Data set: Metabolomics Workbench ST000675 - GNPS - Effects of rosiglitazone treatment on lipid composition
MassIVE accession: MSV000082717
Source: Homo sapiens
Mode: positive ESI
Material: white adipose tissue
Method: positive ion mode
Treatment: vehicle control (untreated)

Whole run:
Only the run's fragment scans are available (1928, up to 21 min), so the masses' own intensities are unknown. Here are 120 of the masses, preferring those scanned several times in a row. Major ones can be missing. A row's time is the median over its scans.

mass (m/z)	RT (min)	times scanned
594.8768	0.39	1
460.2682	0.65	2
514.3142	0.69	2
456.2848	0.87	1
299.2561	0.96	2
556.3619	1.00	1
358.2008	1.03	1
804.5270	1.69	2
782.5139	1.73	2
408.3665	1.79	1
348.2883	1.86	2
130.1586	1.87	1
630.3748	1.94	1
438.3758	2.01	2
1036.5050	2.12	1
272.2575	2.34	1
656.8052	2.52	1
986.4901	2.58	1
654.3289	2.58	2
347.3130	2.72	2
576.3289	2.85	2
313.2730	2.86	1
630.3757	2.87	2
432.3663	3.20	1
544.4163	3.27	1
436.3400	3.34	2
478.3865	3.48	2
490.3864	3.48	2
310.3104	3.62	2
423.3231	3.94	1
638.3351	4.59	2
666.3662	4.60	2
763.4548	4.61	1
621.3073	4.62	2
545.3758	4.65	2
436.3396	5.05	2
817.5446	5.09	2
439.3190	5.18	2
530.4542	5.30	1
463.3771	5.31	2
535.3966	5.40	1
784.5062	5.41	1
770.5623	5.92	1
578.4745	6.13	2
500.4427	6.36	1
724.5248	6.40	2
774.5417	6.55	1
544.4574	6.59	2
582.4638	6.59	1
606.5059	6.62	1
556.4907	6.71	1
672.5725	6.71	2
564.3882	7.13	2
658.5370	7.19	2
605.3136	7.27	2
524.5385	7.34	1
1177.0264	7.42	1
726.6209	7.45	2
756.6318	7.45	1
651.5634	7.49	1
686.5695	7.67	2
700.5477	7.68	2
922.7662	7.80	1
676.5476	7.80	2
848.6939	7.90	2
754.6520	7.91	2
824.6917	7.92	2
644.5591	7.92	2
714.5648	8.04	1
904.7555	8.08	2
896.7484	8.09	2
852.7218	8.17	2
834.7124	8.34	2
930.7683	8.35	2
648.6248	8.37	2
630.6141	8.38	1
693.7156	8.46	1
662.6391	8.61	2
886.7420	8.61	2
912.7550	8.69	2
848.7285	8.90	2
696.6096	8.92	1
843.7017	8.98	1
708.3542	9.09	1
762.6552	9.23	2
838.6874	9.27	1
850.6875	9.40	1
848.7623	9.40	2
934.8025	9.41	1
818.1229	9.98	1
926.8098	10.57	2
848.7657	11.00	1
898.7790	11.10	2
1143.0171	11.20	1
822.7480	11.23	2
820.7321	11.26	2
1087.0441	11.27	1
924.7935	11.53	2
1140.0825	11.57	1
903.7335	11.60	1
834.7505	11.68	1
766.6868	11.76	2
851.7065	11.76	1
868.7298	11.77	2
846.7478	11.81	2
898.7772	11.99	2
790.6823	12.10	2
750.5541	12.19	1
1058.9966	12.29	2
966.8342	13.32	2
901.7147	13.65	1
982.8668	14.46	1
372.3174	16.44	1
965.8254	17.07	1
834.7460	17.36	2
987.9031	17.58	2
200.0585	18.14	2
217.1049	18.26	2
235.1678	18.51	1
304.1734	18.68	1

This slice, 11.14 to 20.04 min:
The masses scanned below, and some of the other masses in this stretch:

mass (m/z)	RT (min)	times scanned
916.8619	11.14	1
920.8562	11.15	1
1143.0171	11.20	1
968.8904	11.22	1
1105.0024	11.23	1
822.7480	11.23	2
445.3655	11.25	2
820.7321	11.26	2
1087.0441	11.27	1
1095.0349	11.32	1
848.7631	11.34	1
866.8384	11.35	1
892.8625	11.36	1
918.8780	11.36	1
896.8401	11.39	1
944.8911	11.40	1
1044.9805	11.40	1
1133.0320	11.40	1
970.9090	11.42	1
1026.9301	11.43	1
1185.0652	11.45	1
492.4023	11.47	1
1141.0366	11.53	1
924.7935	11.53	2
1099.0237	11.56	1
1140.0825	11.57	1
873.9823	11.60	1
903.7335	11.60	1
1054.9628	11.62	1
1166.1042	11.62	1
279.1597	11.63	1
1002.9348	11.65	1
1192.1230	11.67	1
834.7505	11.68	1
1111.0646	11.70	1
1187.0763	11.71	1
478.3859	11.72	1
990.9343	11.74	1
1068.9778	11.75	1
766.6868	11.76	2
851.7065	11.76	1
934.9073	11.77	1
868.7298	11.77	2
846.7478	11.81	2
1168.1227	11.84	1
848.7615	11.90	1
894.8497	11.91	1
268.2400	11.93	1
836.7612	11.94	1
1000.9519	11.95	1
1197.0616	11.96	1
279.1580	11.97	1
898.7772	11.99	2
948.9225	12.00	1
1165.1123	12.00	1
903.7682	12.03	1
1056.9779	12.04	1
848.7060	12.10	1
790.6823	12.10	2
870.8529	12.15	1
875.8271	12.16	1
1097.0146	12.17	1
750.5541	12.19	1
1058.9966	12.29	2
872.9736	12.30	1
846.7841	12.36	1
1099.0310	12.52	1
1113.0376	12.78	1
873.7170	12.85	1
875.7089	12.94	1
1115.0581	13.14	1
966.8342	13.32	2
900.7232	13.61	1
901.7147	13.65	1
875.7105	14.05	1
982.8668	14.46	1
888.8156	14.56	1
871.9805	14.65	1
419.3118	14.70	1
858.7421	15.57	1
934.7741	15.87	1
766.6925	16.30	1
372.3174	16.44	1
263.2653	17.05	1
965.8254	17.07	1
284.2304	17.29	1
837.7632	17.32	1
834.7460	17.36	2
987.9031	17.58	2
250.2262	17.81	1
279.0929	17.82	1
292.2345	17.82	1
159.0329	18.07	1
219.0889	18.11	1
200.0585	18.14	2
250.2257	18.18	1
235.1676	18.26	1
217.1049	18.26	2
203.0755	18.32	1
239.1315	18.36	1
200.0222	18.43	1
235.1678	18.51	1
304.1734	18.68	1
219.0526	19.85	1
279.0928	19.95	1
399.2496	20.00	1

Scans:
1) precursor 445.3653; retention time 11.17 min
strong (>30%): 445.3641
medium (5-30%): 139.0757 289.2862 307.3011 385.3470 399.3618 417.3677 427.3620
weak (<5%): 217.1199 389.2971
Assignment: Precursor loses CH2O2 to 399.3618, C2H4O2 to 385.3470.

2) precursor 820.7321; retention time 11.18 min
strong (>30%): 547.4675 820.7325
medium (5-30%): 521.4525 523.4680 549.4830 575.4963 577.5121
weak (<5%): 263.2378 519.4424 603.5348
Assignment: Level 3: TG 48:2 | C51H94O6 | [M+NH4]+.
Annotated peaks:
- 519.4424: C33H59O4+
- 603.5348: C39H71O4+
- 820.7325: precursor

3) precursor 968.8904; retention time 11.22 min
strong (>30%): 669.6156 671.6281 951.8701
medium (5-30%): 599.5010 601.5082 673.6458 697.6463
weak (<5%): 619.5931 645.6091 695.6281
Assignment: Tentative composition C63H118NO5+. Another ion of the same compound would help confirm this. Confidence 0.63.
Annotated peaks:
- 599.5010: C39H67O4+
- 669.6156: C45H81O3+
- 673.6458: C45H85O3+
- 697.6463: C47H85O3+
- 951.8701: C63H115O5+ (loss of NH3)

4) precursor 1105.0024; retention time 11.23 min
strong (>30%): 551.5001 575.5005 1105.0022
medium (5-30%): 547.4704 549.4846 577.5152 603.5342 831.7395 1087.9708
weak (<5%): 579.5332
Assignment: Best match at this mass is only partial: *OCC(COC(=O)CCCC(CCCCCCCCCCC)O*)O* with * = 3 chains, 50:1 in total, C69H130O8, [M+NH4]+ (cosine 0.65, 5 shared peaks).

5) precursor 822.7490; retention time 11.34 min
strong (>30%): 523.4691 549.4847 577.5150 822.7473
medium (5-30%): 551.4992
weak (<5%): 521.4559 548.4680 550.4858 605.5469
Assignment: triacylglycerol; TG 48:1; C51H96O6; [M+NH4]+.
Annotated peaks:
- 523.4691: C33H63O4+
- 549.4847: C35H65O4+
- 822.7473: precursor

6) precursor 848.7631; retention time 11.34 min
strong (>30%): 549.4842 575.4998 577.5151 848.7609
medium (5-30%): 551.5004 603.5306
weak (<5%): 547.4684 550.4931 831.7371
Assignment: [M+NH4]+ of TG 50:2, C53H98O6 (rule-based lipid annotation).
Annotated peaks:
- 551.5004: C35H67O4+
- 848.7609: precursor

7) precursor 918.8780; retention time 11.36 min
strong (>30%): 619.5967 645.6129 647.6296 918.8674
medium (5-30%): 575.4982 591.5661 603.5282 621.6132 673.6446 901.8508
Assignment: No annotation.

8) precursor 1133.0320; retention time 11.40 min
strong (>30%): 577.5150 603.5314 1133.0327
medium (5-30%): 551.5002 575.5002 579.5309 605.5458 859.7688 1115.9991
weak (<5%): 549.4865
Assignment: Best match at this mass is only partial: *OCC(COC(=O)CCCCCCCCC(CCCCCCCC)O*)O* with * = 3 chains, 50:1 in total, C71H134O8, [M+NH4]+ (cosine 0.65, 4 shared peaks).

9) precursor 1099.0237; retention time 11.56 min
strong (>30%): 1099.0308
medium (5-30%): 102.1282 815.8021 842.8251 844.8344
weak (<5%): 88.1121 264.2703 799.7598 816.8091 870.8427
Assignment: Low-mass fragments fit 102.1282 C6H16N+, 88.1121 C5H14N+.

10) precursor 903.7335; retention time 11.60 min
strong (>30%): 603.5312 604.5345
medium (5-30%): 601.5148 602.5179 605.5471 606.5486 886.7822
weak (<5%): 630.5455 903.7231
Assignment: Composition C57H100NaO6+; not identified further. Another ion of the same compound would help confirm this.

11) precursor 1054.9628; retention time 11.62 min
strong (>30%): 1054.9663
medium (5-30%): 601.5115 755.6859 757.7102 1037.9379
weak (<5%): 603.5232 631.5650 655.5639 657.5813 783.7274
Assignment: Composition C68H128NO6+; not identified further.

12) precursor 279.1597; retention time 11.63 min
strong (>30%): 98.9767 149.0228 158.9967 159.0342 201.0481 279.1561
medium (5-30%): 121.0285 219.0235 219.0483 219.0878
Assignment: Likely calcium adduct ion: CaC10H27N2O4+. Confidence 0.73.

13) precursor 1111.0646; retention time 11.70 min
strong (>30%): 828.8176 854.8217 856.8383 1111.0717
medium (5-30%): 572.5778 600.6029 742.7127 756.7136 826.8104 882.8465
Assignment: Tentative composition C73H140NO5+.

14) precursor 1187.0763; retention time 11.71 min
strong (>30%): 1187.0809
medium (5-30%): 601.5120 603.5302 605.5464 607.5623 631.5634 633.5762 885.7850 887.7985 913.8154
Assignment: Tentative composition C75H144NO8+.

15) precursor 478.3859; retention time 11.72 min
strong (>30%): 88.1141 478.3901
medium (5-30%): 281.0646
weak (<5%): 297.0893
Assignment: Tentative composition C29H52NO4+. Some main peaks are unassigned, so the spectrum may be mixed.

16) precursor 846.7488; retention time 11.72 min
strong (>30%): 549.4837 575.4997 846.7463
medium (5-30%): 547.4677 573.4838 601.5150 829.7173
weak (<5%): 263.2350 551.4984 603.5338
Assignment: Lipid: TG 50:3 (C53H96O6, [M+NH4]+).
Annotated peaks:
- 603.5338: C39H71O4+
- 846.7463: precursor

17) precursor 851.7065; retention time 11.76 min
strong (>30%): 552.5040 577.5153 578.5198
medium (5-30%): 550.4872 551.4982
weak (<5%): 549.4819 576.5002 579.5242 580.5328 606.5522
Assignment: Comes out with scan 16, and together they fit one molecule, C53H96O6, as [M+NH4]+ there and [M+Na]+ here. Without that clue: Tentative composition C55H95O6+. Another ion of the same compound would help confirm this.

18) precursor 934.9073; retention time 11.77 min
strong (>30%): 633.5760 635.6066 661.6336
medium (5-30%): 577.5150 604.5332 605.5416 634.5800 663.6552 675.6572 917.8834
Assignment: Precursor loses NH3 to 917.8834.

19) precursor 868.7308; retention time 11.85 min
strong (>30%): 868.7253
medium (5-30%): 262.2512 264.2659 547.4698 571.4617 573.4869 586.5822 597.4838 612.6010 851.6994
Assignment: Tentative composition C55H98NO6+. A better scan would help confirm this.

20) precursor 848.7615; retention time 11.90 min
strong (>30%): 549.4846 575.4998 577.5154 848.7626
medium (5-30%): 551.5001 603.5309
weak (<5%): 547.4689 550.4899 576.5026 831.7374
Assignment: Tentative composition C53H100NO6+. The selected precursor is its M+2 isotope peak.

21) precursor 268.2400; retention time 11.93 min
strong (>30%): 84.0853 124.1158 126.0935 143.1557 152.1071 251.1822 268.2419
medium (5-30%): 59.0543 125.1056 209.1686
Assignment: Precursor loses C3H9N to 209.1686.

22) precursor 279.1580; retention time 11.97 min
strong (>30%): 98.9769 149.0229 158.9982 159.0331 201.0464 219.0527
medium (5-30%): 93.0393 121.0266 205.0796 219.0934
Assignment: Likely calcium adduct ion: CaC10H27N2O4+. Confidence 0.73.

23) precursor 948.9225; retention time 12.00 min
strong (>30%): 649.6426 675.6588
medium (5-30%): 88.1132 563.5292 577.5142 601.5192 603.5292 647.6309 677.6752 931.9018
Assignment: Precursor loses NH3 to 931.9018. Low-mass fragments fit 88.1132 C5H14N+.

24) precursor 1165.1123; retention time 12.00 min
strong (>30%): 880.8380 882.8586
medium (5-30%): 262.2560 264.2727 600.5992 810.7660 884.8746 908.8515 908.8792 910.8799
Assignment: Tentative composition C77H146NO5+. Confidence 0.56.
Annotated peaks:
- 810.7660: C54H100NO3+
- 882.8586: C59H112NO3+
- 884.8746: C59H114NO3+
- 908.8792: C61H114NO3+
Ranked candidates for C77H145NO5 [M+H]+:
- CCCCCCCCC=CCCCCCCCC(=O)OCCCCCCCCCCCCCC=CCC=CCCCCCCCCCCCCCCCCCCCC(=O)NC(CO)C(O)C=CCCCCCCCCCCCCCCCC: 4%
- CCCCCCCCC=CCCCCCCCC(=O)OCCCCCCCCCCCCCCCCCC=CCC=CCCCCCCCCCCCCCCCCCCCC(=O)NC(CO)C(O)C=CCCCCCCCCCCCC: 3%
- CCCCCCCCC=CCCCCCCCC(=O)OCCCCCCCCCCCC=CCC=CCCCCCCCCCCCCCCCCCCCC(=O)NC(CO)C(O)C=CCCCCCCCCCCCCCCCCCC: 3%
- CCCCCCCCC=CCCCCCCCC(=O)OCCCCCCCCCCCC=CCC=CCCCCCCCCCCCCCCCCCC(=O)NC(CO)C(O)C=CCCCCCCCCCCCCCCCCCCCC: 3%
- none of these: 87%

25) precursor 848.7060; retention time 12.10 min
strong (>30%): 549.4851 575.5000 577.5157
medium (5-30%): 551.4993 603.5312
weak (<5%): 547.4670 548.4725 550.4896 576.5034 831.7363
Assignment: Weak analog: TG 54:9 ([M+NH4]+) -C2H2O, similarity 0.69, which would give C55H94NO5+.

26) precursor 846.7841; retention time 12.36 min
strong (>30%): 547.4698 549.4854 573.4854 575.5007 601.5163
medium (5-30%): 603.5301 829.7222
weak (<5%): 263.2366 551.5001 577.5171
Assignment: Tentative composition C54H104NO5+.
Annotated peaks:
- 547.4698: C35H63O4+
- 549.4854: C35H65O4+
- 575.5007: C37H67O4+

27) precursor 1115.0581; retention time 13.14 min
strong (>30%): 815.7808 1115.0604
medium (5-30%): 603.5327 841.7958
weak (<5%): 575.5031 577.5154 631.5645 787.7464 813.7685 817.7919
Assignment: Ion C72H140NO6+, likely [M+NH4]+ of C72H136O6; structure open. Confidence 0.80. Class: Glycerolipids.
Annotated peaks:
- 815.7808: C54H103O4+
- 841.7958: C56H105O4+
- 1115.0604: precursor

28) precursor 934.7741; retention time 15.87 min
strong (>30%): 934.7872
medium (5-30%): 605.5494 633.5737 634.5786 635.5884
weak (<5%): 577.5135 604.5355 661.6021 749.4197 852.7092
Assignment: Unassigned.

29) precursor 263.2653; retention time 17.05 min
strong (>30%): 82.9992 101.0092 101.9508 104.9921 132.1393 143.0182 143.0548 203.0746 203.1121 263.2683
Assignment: The ion at 132.1393 would be the monomer if this is a proton-bound dimer.

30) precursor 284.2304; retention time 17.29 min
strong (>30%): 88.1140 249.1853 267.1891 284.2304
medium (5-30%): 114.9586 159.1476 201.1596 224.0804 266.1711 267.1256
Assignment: Unassigned.

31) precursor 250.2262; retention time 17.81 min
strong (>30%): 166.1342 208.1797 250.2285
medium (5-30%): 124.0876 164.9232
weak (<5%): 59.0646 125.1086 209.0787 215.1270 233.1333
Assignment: Formula candidates: C15H28N3+ 0.39.

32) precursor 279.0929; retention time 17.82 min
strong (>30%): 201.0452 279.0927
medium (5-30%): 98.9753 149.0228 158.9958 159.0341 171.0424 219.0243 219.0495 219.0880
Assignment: [M+H]+ of C18H15OP; probably Triphenylphosphine oxide, O=P(c1ccccc1)(c1ccccc1)c1ccccc1 or a near isomer.

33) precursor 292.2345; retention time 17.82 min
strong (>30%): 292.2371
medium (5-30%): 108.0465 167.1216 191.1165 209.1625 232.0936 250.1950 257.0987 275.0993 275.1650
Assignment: Not annotated.

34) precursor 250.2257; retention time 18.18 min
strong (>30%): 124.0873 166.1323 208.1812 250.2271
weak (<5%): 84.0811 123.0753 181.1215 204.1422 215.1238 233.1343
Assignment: Precursor loses C3H6 to 208.1812. Low-mass fragments fit 84.0811 C5H10N+.

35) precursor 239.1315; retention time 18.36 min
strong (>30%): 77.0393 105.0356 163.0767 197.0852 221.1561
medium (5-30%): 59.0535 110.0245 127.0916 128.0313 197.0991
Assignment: Precursor loses C3H6 to 197.0852. Low-mass fragments fit 77.0393 C6H5+.

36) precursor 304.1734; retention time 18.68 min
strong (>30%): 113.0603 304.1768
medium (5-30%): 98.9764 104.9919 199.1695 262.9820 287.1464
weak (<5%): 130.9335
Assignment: Formula candidates: C14H26NO6+ 0.40.

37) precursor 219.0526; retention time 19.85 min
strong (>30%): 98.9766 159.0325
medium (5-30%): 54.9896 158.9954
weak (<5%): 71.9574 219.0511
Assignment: Reads as metal adduct ion. Confidence 0.60.

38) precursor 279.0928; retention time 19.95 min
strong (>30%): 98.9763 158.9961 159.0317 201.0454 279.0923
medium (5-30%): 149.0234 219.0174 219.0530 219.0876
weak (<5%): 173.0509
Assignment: Composition C18H16OP+; not identified further. Some main peaks are unassigned, so the spectrum may be mixed.

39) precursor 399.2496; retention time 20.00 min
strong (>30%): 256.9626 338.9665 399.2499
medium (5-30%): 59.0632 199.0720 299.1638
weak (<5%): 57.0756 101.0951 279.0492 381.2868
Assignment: Tentative composition C18H40O7P+.

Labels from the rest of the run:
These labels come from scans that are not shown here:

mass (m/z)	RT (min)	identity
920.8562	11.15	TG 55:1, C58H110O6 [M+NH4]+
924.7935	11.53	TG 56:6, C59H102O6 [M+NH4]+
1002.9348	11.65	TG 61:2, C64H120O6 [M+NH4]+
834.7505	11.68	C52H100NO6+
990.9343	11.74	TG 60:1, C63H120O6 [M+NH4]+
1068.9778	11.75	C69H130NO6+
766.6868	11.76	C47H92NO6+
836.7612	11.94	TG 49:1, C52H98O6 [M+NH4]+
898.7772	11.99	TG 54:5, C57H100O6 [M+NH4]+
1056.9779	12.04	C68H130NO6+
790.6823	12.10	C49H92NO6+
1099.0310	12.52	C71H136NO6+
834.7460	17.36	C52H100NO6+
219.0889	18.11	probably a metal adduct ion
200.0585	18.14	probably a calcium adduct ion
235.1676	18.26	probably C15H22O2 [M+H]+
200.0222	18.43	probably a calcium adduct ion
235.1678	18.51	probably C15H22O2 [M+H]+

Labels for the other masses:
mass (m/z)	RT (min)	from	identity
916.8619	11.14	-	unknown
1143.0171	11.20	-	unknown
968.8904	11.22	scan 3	tentatively C63H118NO5+
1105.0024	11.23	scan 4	unknown
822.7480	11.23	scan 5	TG 48:1, C51H96O6 [M+NH4]+
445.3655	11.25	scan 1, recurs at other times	unknown (perhaps background, or a peak's tail)
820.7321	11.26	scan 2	TG 48:2, C51H94O6 [M+NH4]+
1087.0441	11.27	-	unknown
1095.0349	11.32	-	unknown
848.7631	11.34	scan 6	TG 50:2, C53H98O6 [M+NH4]+
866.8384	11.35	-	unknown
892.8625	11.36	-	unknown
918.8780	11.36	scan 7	unknown
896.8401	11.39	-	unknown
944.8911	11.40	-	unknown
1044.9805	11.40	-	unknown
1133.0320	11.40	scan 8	unknown
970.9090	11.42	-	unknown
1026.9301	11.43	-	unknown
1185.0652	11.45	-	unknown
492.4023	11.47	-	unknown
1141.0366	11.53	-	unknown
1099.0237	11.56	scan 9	unknown
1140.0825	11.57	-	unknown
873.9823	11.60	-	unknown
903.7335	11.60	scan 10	probably C57H100NaO6+
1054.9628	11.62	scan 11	probably C68H128NO6+
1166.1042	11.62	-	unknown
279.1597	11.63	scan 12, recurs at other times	probably a calcium adduct ion (perhaps background, or a peak's tail)
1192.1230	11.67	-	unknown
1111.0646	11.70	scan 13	tentatively C73H140NO5+
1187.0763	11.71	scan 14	tentatively C75H144NO8+
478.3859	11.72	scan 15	tentatively C29H52NO4+ (the spectrum may be mixed)
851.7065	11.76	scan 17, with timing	tentatively C55H95O6+, though it may just be [M+Na]+ of the molecule that gives 846.7478 (TG 50:3)
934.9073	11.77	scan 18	unknown
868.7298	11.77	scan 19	tentatively C55H98NO6+
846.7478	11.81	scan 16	TG 50:3, C53H96O6 [M+NH4]+
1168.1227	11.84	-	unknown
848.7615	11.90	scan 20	perhaps an isotope peak of C53H100NO6+
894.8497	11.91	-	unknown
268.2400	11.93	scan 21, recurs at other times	unknown (perhaps background, or a peak's tail)
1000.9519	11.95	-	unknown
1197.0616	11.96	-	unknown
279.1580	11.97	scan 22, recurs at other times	probably a calcium adduct ion (perhaps background, or a peak's tail)
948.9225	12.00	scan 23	unknown
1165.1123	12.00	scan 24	tentatively C77H146NO5+
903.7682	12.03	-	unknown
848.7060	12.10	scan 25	unknown
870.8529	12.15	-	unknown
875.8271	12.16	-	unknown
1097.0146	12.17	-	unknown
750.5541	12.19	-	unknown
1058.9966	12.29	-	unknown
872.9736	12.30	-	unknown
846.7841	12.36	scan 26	tentatively C54H104NO5+
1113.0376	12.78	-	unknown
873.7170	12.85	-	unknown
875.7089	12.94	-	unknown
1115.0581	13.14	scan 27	probably C72H136O6 [M+NH4]+
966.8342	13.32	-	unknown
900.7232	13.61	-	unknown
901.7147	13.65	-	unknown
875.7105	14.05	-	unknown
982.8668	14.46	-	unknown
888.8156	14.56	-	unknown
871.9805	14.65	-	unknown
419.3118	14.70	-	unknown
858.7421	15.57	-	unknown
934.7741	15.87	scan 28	unknown
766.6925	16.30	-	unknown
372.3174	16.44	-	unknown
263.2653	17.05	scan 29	unknown
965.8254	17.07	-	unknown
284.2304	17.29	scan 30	unknown
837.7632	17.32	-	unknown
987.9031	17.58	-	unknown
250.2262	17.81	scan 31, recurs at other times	unknown (perhaps background, or a peak's tail)
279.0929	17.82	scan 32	likely Triphenylphosphine oxide or an isomer, C18H15OP [M+H]+, usually a lab contaminant
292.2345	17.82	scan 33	unknown
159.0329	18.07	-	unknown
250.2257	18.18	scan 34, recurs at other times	unknown (perhaps background, or a peak's tail)
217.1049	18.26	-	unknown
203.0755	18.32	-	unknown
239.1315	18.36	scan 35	unknown
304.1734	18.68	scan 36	unknown
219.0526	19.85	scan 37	probably a metal adduct ion
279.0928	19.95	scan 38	probably C18H16OP+ (the spectrum may be mixed)
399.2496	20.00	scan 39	tentatively C18H40O7P+